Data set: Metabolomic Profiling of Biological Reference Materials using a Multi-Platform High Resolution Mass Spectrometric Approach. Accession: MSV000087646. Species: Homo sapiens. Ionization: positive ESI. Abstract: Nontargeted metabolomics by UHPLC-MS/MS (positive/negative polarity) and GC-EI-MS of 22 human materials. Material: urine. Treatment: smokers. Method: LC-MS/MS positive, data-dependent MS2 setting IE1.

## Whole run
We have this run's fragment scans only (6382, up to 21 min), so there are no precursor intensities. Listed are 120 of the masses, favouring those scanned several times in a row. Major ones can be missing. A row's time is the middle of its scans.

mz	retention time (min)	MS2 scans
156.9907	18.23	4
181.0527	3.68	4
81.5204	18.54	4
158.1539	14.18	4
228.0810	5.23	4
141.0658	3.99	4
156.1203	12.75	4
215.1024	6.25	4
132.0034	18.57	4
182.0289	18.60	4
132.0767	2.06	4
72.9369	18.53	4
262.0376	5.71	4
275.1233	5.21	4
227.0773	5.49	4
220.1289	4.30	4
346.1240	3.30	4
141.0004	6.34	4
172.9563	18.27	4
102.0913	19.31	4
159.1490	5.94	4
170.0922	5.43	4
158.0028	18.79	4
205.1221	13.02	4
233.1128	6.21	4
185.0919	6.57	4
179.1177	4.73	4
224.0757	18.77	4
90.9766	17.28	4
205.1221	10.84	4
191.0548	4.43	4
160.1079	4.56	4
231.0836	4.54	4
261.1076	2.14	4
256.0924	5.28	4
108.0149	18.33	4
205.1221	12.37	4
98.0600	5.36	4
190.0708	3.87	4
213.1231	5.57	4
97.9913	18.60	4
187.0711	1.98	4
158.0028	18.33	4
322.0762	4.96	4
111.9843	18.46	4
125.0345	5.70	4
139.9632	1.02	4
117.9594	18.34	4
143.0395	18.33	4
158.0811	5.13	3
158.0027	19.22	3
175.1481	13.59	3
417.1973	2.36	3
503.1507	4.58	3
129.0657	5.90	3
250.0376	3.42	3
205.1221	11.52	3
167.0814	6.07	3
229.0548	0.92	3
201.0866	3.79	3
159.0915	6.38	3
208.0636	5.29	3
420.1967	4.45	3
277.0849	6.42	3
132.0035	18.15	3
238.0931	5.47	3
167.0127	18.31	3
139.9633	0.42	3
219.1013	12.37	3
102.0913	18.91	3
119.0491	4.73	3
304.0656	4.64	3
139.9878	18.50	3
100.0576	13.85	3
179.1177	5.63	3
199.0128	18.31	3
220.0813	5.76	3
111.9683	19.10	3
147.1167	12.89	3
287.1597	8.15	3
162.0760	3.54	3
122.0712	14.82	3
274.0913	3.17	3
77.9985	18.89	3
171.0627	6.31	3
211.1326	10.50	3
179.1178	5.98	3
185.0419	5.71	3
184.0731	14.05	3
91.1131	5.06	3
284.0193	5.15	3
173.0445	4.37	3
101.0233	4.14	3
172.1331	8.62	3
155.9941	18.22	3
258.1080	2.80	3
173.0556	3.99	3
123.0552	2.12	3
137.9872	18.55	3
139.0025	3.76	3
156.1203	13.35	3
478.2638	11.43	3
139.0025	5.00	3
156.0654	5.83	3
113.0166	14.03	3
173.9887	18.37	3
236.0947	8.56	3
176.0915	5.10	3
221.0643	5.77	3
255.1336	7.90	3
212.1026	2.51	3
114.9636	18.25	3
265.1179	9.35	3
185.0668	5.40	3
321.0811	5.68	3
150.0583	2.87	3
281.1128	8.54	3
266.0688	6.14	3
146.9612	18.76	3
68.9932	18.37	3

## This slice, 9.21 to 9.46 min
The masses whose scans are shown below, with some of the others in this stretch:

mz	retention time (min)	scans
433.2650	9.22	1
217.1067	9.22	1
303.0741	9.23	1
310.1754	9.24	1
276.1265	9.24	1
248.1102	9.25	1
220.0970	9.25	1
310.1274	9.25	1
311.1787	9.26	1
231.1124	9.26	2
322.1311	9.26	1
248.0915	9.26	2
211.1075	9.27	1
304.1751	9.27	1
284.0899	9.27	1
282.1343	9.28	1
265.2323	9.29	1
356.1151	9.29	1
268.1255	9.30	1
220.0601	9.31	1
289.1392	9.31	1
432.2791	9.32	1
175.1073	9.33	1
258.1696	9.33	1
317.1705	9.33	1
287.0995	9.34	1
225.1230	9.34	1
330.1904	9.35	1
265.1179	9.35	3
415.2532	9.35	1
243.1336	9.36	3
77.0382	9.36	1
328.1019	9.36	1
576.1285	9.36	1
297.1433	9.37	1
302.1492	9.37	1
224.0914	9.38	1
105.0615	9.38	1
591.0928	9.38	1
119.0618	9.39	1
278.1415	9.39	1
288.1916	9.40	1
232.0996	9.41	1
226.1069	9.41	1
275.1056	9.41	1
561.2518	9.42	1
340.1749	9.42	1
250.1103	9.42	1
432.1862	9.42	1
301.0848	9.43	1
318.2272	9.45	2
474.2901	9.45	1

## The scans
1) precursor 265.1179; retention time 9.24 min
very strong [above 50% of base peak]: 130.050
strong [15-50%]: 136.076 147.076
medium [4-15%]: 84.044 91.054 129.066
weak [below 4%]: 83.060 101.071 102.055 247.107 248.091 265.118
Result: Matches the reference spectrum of Phenylacetylglutamine. Formula C13H16N2O4, ion [M+H]+, structure OC(=N)CCC(N=C(O)Cc1ccccc1)C(=O)O.
Annotated peaks:
  83.060 = C4H7N2+
  84.044 = C4H6NO+
  91.054 = C7H7+ benzyl/tropylium
  101.071 = C4H9N2O+
  102.055 = C4H8NO2+
  129.066 = C5H9N2O2+
  130.050 = C5H8NO3+ (*C(CCC(=N)O)C(=O)O)
  136.076 = C8H10NO+ (*N=C(O)Cc1ccccc1)
  147.076 = C5H11N2O3+
  247.107 = C13H15N2O3+ loss of H2O
  248.091 = C13H14NO4+ loss of NH3
  265.118 = C13H17N2O4+ precursor

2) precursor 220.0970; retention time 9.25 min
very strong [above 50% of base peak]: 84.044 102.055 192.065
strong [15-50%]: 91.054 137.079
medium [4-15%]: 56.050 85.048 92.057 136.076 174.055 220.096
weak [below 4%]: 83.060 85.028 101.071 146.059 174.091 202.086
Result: The ion is C12H14NO3+. Estimated probability 0.96.
Annotated peaks:
  56.050 = C3H6N+
  84.044 = C4H6NO+
  91.054 = C7H7+
  102.055 = C4H8NO2+
  136.076 = C8H10NO+ loss of C4H4O2
  174.055 = C10H8NO2+ loss of C2H6O
  192.065 = C10H10NO3+ loss of C2H4
  220.096 = C12H14NO3+ precursor

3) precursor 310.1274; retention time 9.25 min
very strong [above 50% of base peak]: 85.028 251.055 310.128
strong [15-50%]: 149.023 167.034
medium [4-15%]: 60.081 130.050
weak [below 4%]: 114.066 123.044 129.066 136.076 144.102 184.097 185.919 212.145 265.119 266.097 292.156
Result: The ion is C15H20NO6+. Estimated probability 0.94.
Annotated peaks:
  60.081 = C3H10N+
  85.028 = C4H5O2+
  130.050 = C5H8NO3+
  149.023 = C8H5O3+
  167.034 = C8H7O4+
  251.055 = C12H11O6+ loss of C3H9N
  310.128 = C15H20NO6+ precursor

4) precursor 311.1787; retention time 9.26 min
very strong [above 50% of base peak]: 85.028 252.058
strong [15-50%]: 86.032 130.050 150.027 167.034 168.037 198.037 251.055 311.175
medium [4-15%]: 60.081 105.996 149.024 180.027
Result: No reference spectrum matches. No formula scored well. Low-mass fragments fit 85.028 C4H5O2+, 60.081 C3H10N+.

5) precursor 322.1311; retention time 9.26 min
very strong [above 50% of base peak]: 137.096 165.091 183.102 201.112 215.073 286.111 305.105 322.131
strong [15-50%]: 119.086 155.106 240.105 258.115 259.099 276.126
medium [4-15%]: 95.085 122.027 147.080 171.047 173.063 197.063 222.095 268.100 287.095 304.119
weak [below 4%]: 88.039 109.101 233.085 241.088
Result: The ion is C13H24NO6S+. Estimated probability 0.99. Likely class: Carboxylic acids and derivatives.
Annotated peaks:
  95.085 = C7H11+
  119.086 = C9H11+
  122.027 = C3H8NO2S+
  137.096 = C9H13O+
  147.080 = C10H11O+
  155.106 = C9H15O2+
  165.091 = C10H13O2+
  171.047 = C8H11O2S+
  173.063 = C8H13O2S+
  183.102 = C10H15O3+
  197.063 = C10H13O2S+
  201.112 = C10H17O4+
  215.073 = C10H15O3S+
  222.095 = C12H16NOS+
  240.105 = C12H18NO2S+
  258.115 = C12H20NO3S+ loss of CH2O2 + H2O
  259.099 = C12H19O4S+ loss of CH5NO2
  268.100 = C13H18NO3S+ loss of 3 H2O
  276.126 = C12H22NO4S+ loss of CH2O2
  286.111 = C13H20NO4S+ loss of 2 H2O
  287.095 = C13H19O5S+ loss of H2O + NH3
  305.105 = C13H21O6S+ loss of NH3
  322.131 = C13H24NO6S+ precursor

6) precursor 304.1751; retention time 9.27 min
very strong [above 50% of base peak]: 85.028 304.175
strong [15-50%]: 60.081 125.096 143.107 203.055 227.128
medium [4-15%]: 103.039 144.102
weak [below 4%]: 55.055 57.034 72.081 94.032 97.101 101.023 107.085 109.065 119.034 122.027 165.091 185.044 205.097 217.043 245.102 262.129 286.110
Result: Level 3: CAR 7:1;O2 | C14H25NO6 | [M+H]+.
Annotated peaks:
  60.081 = C3H10N+
  85.028 = C4H5O2+
  103.039 = C4H7O3+
  125.096 = C8H13O+
  143.107 = C8H15O2+
  144.102 = C7H14NO2+
  203.055 = C8H11O6+
  227.128 = C12H19O4+ loss of C2H7NO2
  304.175 = C14H26NO6+ precursor

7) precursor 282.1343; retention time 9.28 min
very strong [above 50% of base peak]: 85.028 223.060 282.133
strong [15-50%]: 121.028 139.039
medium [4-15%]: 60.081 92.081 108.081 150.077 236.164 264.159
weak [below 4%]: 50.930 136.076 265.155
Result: The ion is C14H20NO5+. Estimated probability 0.94.
Annotated peaks:
  60.081 = C3H10N+
  85.028 = C4H5O2+
  108.081 = C7H10N+
  121.028 = C7H5O2+
  139.039 = C7H7O3+
  223.060 = C11H11O5+ loss of C3H9N
  282.133 = C14H20NO5+ precursor

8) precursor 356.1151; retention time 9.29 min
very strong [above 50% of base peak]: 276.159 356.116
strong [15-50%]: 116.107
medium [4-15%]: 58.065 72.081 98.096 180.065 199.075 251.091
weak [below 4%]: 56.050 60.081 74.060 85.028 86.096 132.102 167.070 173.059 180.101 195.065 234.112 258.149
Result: Putatively 4-Hydroxypropanolol-sulfate (C16H21NO6S, [M+H]+): CC(C)NCC(O)COc1ccc(OS(=O)(=O)O)c2ccccc12.
Annotated peaks:
  56.050 = C3H6N+
  58.065 = C3H8N+
  60.081 = C3H10N+
  72.081 = C4H10N+ (*CNC(C)C)
  74.060 = C3H8NO+
  86.096 = C5H12N+
  98.096 = C6H12N+
  116.107 = C6H14NO+ (*CC(O)CNC(C)C)
  132.102 = C6H14NO2+ (*OCC(O)CNC(C)C)
  173.059 = C11H9O2+
  199.075 = C13H11O2+
  234.112 = C13H16NO3+
  258.149 = C16H20NO2+ (*c1ccc(OCC(O)CNC(C)C)c2ccccc12)
  276.159 = C16H22NO3+ (*Oc1ccc(OCC(O)CNC(C)C)c2ccccc12)
  356.116 = C16H22NO6S+ precursor

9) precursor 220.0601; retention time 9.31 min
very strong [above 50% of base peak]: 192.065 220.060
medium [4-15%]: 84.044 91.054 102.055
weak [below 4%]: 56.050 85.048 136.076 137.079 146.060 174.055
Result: Ion C11H10NO4+, likely [M+H]+ of C11H9NO4; structure open. Estimated probability 0.99. Likely class: Quinolines and derivatives.
Candidates for C11H9NO4 [M+H]+, with the chance of each:
  4-hydroxy-8-methoxyquinoline-2-carboxylic acid, COc1cccc2c(O)cc(C(=O)O)nc12 0.38
  6-Methoxykynurenic acid, COc1ccc2[nH]c(C(=O)O)cc(=O)c2c1 0.05
  7-Methoxy-4-oxo-1,4-dihydroquinoline-2-carboxylic acid, COc1ccc2c(=O)cc(C(=O)O)[nH]c2c1 0.05
  COc1cc(C(=O)O)nc2c(O)cccc12 0.05
  not listed 0.47
Annotated peaks:
  84.044 = C4H6NO+
  91.054 = C7H7+
  174.055 = C10H8NO2+ loss of CH2O2
  192.065 = C10H10NO3+ loss of CO
  220.060 = C11H10NO4+ precursor

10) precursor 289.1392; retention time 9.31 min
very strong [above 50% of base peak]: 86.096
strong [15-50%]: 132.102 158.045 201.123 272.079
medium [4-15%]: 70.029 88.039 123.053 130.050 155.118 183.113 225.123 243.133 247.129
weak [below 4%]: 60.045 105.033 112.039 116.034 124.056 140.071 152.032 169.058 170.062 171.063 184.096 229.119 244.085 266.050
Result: Ion C12H21N2O6+, likely [M+H]+ of C12H20N2O6; structure open. Estimated probability 0.98.
Annotated peaks:
  70.029 = C3H4NO+
  86.096 = C5H12N+
  88.039 = C3H6NO2+
  130.050 = C5H8NO3+
  132.102 = C6H14NO2+
  155.118 = C8H15N2O+
  158.045 = C6H8NO4+
  183.113 = C9H15N2O2+
  201.123 = C9H17N2O3+ loss of C3H4O3
  225.123 = C11H17N2O3+ loss of CH2O2 + H2O
  243.133 = C11H19N2O4+ loss of CH2O2
  247.129 = C10H19N2O5+ loss of C2H2O

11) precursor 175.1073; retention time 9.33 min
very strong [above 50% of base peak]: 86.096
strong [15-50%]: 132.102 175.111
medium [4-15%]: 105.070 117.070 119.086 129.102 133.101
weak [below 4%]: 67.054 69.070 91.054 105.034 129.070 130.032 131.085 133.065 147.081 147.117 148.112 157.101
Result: Ion C7H15N2O3+, likely [M+H]+ of C7H14N2O3; structure open. This scan alone may not settle the call. Estimated probability 0.93.
Candidates for C7H14N2O3 [M+H]+, with the chance of each:
  2-(carbamoylamino)-3-methylpentanoic acid, CCC(C)C(NC(N)=O)C(=O)O 0.36
  CC(C)CC(NC(N)=O)C(=O)O 0.03
  not listed 0.61
Annotated peaks:
  86.096 = C5H12N+ loss of C2H3NO3
  129.102 = C6H13N2O+ loss of CH2O2
  132.102 = C6H14NO2+ loss of HNCO

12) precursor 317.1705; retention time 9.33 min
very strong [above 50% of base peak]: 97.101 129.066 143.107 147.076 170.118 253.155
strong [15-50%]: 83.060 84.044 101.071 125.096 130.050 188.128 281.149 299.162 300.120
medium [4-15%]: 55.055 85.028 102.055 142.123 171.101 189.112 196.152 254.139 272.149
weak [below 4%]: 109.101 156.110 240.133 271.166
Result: Ion C14H25N2O6+, likely [M+H]+ of C14H24N2O6; structure open. Estimated probability 0.97. Likely class: Carboxylic acids and derivatives.
Annotated peaks:
  55.055 = C4H7+
  83.060 = C4H7N2+
  84.044 = C4H6NO+
  85.028 = C4H5O2+
  97.101 = C7H13+
  101.071 = C4H9N2O+
  102.055 = C4H8NO2+
  125.096 = C8H13O+
  129.066 = C5H9N2O2+
  130.050 = C5H8NO3+
  142.123 = C8H16NO+
  143.107 = C8H15O2+
  147.076 = C5H11N2O3+
  170.118 = C9H16NO2+
  171.101 = C9H15O3+
  188.128 = C9H18NO3+
  189.112 = C9H17O4+
  253.155 = C13H21N2O3+ loss of CH2O2 + H2O
  254.139 = C13H20NO4+ loss of CH5NO2
  272.149 = C13H22NO5+ loss of CH3NO
  281.149 = C14H21N2O4+ loss of 2 H2O

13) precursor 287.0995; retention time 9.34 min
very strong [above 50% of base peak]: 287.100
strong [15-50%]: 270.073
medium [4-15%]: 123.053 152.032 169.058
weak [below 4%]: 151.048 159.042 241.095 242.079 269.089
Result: Appears at about the same time as scan 1, and the two masses fit one molecule, C13H16N2O4, as [M+H]+ there and [M+Na]+ here. Putatively Phenylacetylglutamine (C13H16N2O4, [M+Na]+): N=C(O)CCC(N=C(O)Cc1ccccc1)C(=O)O.
Annotated peaks:
  123.053 = C4H8N2NaO+
  151.048 = C5H8N2NaO2+
  152.032 = C5H7NNaO3+
  169.058 = C5H10N2NaO3+
  270.073 = C13H13NNaO4+ loss of NH3
  287.100 = C13H16N2NaO4+ precursor

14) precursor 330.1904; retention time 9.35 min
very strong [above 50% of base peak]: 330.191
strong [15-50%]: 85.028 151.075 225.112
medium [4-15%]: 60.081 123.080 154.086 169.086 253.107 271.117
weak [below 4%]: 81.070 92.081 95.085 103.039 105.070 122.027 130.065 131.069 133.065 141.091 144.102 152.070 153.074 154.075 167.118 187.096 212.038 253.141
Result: Lipid: CAR 9:2;O2 (C16H27NO6, [M+H]+).
Annotated peaks:
  60.081 = C3H10N+
  85.028 = C4H5O2+
  95.085 = C7H11+
  105.070 = C8H9+
  123.080 = C8H11O+
  133.065 = C9H9O+
  141.091 = C8H13O2+
  144.102 = C7H14NO2+
  151.075 = C9H11O2+
  152.070 = C8H10NO2+
  154.086 = C8H12NO2+
  169.086 = C9H13O3+
  225.112 = C12H17O4+
  253.107 = C13H17O5+
  271.117 = C13H19O6+ loss of C3H9N
  330.191 = C16H28NO6+ precursor

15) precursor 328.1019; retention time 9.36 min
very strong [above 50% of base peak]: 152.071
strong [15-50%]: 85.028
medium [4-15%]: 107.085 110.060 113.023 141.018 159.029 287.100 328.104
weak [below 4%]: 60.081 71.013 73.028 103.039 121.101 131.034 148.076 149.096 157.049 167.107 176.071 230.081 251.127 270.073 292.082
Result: Neutral formula C14H17NO8 ([M+H]+); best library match Acetaminophen glucuronide, SMILES CC(O)=Nc1ccc(OC2OC(C(=O)O)C(O)C(O)C2O)cc1. A positional isomer or stereoisomer could give the same spectrum.
Annotated peaks:
  71.013 = C3H3O2+
  73.028 = C3H5O2+
  85.028 = C4H5O2+
  103.039 = C4H7O3+
  110.060 = C6H8NO+
  113.023 = C5H5O3+
  131.034 = C5H7O4+
  141.018 = C6H5O4+
  152.071 = C8H10NO2+
  159.029 = C6H7O5+
  328.104 = C14H18NO8+ precursor

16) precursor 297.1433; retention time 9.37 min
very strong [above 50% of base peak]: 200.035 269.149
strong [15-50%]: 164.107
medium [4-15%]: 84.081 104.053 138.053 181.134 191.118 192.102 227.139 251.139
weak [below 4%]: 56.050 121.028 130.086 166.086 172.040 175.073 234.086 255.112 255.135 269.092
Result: Best ion formula, uncertain: C14H21N2O5+. This scan alone may not settle the call. Estimated probability 0.52.
Annotated peaks:
  84.081 = C5H10N+
  164.107 = C10H14NO+
  181.134 = C10H17N2O+
  191.118 = C11H15N2O+
  192.102 = C11H14NO2+
  227.139 = C11H19N2O3+ loss of C3H2O2
  251.139 = C13H19N2O3+ loss of CH2O2
  269.149 = C13H21N2O4+ loss of CO

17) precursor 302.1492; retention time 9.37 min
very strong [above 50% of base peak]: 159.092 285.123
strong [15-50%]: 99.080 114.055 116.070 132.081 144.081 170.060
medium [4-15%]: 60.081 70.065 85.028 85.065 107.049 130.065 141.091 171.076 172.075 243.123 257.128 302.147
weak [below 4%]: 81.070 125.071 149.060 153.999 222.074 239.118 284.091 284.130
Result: [M+H]+ of C16H19N3O3. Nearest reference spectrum trp-pro, c1ccc2c(CC(N)C(=O)N3CCCC3C(=O)O)c[nH]c2c1; the fit is partial, so an isomer is as likely.
Annotated peaks:
  132.081 = C9H10N+
  144.081 = C10H10N+
  159.092 = C10H11N2+
  170.060 = C11H8NO+
  257.128 = C15H17N2O2+ loss of CH3NO
  285.123 = C16H17N2O3+ loss of NH3
  302.147 = C16H20N3O3+ precursor

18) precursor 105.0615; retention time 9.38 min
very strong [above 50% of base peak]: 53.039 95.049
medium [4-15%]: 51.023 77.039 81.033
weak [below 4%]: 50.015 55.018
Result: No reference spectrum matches. No formula scored well.

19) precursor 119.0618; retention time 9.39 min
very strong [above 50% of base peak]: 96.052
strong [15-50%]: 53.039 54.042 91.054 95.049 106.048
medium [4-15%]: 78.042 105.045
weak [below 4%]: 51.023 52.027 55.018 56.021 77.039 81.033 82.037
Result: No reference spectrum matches. No formula scored well. Low-mass fragments fit 105.045 C6H5N2+, 91.054 C7H7+.

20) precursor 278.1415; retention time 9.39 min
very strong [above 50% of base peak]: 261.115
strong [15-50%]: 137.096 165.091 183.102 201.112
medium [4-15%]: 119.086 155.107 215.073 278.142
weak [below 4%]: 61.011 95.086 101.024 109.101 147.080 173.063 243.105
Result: Ion C12H24NO4S+, likely [M+NH4]+ of C12H20O4S; structure open. Estimated probability 0.95.
Annotated peaks:
  119.086 = C9H11+
  137.096 = C9H13O+
  155.107 = C9H15O2+
  165.091 = C10H13O2+
  183.102 = C10H15O3+
  201.112 = C10H17O4+ loss of C2H7NS
  215.073 = C10H15O3S+
  261.115 = C12H21O4S+ loss of NH3
  278.142 = C12H24NO4S+ precursor

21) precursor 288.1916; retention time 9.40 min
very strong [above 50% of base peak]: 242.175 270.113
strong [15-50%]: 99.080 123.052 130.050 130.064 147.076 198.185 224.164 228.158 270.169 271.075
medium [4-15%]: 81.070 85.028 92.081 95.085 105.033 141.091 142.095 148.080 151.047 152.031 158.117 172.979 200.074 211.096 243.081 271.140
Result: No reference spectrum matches. No formula scored well. Low-mass fragments fit 147.076 C5H11N2O3+, 141.091 C8H13O2+, 130.050 C5H8NO3+, 95.085 C7H11+, 85.028 C4H5O2+, 81.070 C6H9+.

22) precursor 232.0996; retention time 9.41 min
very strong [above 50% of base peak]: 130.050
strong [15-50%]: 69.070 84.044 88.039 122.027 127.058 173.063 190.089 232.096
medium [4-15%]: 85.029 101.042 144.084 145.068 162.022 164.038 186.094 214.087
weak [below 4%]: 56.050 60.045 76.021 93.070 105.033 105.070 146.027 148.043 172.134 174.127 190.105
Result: The ion is C10H18NO3S+. Estimated probability 1.00. Likely class: Carboxylic acids and derivatives.
Annotated peaks:
  69.070 = C5H9+
  84.044 = C4H6NO+
  85.029 = C4H5O2+
  88.039 = C3H6NO2+
  101.042 = C5H9S+
  122.027 = C3H8NO2S+
  127.058 = C7H11S+
  130.050 = C5H8NO3+
  144.084 = C7H14NS+ loss of C3H4O3
  145.068 = C7H13OS+ loss of C3H5NO2
  162.022 = C5H8NO3S+ loss of C5H10
  164.038 = C5H10NO3S+ loss of C5H8
  173.063 = C8H13O2S+ loss of C2H5NO
  186.094 = C9H16NOS+ loss of CH2O2
  190.089 = C8H16NO2S+ loss of C2H2O

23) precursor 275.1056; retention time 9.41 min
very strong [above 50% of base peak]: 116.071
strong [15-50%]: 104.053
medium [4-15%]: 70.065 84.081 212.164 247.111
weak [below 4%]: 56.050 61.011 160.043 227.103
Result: Ion C11H19N2O4S+, likely [M+H]+ of C11H18N2O4S; structure open. Estimated probability 1.00.
Candidates for C11H18N2O4S [M+H]+, with the chance of each:
  CSCCC(NC=O)C(=O)N1CCCC1C(=O)O (in silico) 0.23
  not listed 0.77
Annotated peaks:
  70.065 = C4H8N+
  84.081 = C5H10N+
  104.053 = C4H10NS+
  116.071 = C5H10NO2+
  247.111 = C10H19N2O3S+ loss of CO

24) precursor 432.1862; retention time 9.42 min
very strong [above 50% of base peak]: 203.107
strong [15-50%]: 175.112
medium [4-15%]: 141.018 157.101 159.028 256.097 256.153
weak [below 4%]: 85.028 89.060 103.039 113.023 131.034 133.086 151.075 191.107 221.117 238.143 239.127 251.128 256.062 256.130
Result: Ion C19H30NO10+, likely [M+NH4]+ of C19H26O10; structure open. Estimated probability 0.96.
Annotated peaks:
  141.018 = C6H5O4+
  157.101 = C12H13+
  159.028 = C6H7O5+
  175.112 = C12H15O+
  203.107 = C13H15O2+
  256.153 = C13H22NO4+

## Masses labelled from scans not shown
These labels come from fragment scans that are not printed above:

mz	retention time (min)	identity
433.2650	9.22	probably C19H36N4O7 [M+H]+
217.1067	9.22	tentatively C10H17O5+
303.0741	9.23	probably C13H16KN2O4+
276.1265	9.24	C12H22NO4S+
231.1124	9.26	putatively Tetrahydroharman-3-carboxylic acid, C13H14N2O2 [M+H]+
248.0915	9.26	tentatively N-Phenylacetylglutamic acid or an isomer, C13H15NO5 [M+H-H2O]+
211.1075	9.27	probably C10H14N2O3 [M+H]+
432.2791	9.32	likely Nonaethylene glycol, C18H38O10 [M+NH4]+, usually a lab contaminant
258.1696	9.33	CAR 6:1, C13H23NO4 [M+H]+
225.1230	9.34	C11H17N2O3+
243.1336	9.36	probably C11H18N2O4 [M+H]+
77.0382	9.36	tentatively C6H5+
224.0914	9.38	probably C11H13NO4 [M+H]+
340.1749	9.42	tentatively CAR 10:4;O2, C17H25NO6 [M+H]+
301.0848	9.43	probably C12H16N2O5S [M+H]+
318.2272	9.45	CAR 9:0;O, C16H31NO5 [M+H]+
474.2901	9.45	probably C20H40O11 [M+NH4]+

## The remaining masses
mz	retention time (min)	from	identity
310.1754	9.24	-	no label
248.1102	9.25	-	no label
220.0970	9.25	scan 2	C12H14NO3+
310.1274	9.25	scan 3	C15H20NO6+
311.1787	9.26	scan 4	no label
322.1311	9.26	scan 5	C13H24NO6S+
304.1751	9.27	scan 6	CAR 7:1;O2, C14H25NO6 [M+H]+
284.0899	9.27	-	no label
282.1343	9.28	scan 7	C14H20NO5+
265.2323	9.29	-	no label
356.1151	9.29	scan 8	putatively 4-Hydroxypropanolol-sulfate, C16H21NO6S [M+H]+
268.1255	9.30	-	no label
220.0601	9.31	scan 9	probably C11H9NO4 [M+H]+
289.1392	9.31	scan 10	probably C12H20N2O6 [M+H]+
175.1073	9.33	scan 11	probably C7H14N2O3 [M+H]+
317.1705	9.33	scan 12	probably C14H24N2O6 [M+H]+
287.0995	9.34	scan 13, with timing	probably [M+Na]+ of the molecule that gives 265.1179 (putatively Phenylacetylglutamine)
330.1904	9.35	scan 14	CAR 9:2;O2, C16H27NO6 [M+H]+
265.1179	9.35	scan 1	putatively Phenylacetylglutamine, C13H16N2O4 [M+H]+
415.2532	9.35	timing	probably [M+H]+ of the molecule that gives 432.2791 (likely Nonaethylene glycol), usually a lab contaminant
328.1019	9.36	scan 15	putatively Acetaminophen glucuronide or an isomer, C14H17NO8 [M+H]+
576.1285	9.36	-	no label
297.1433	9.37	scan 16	tentatively C14H21N2O5+
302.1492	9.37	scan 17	tentatively trp-pro or an isomer, C16H19N3O3 [M+H]+
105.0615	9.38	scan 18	no label
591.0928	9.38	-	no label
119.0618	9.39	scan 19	no label
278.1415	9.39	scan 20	probably C12H20O4S [M+NH4]+
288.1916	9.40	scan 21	no label
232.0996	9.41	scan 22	C10H18NO3S+
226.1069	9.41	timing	probably [M+H-NH3]+ of the molecule that gives 243.1336 (C11H18N2O4)
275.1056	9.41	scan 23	probably C11H18N2O4S [M+H]+
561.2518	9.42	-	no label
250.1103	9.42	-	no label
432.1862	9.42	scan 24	probably C19H26O10 [M+NH4]+

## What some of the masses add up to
- At 9.32 min, 2 masses probably come from one molecule, likely Nonaethylene glycol (C18H38O10), usually a lab contaminant: 432.2791 [M+NH4]+ and 415.2532 [M+H]+.
- At 9.35 min, 2 masses probably come from one molecule, putatively Phenylacetylglutamine (C13H16N2O4): 265.1179 [M+H]+ and 287.0995 [M+Na]+.
- At 9.36 min, 2 masses probably come from one molecule, C11H18N2O4: 243.1336 [M+H]+ and 226.1069 [M+H-NH3]+.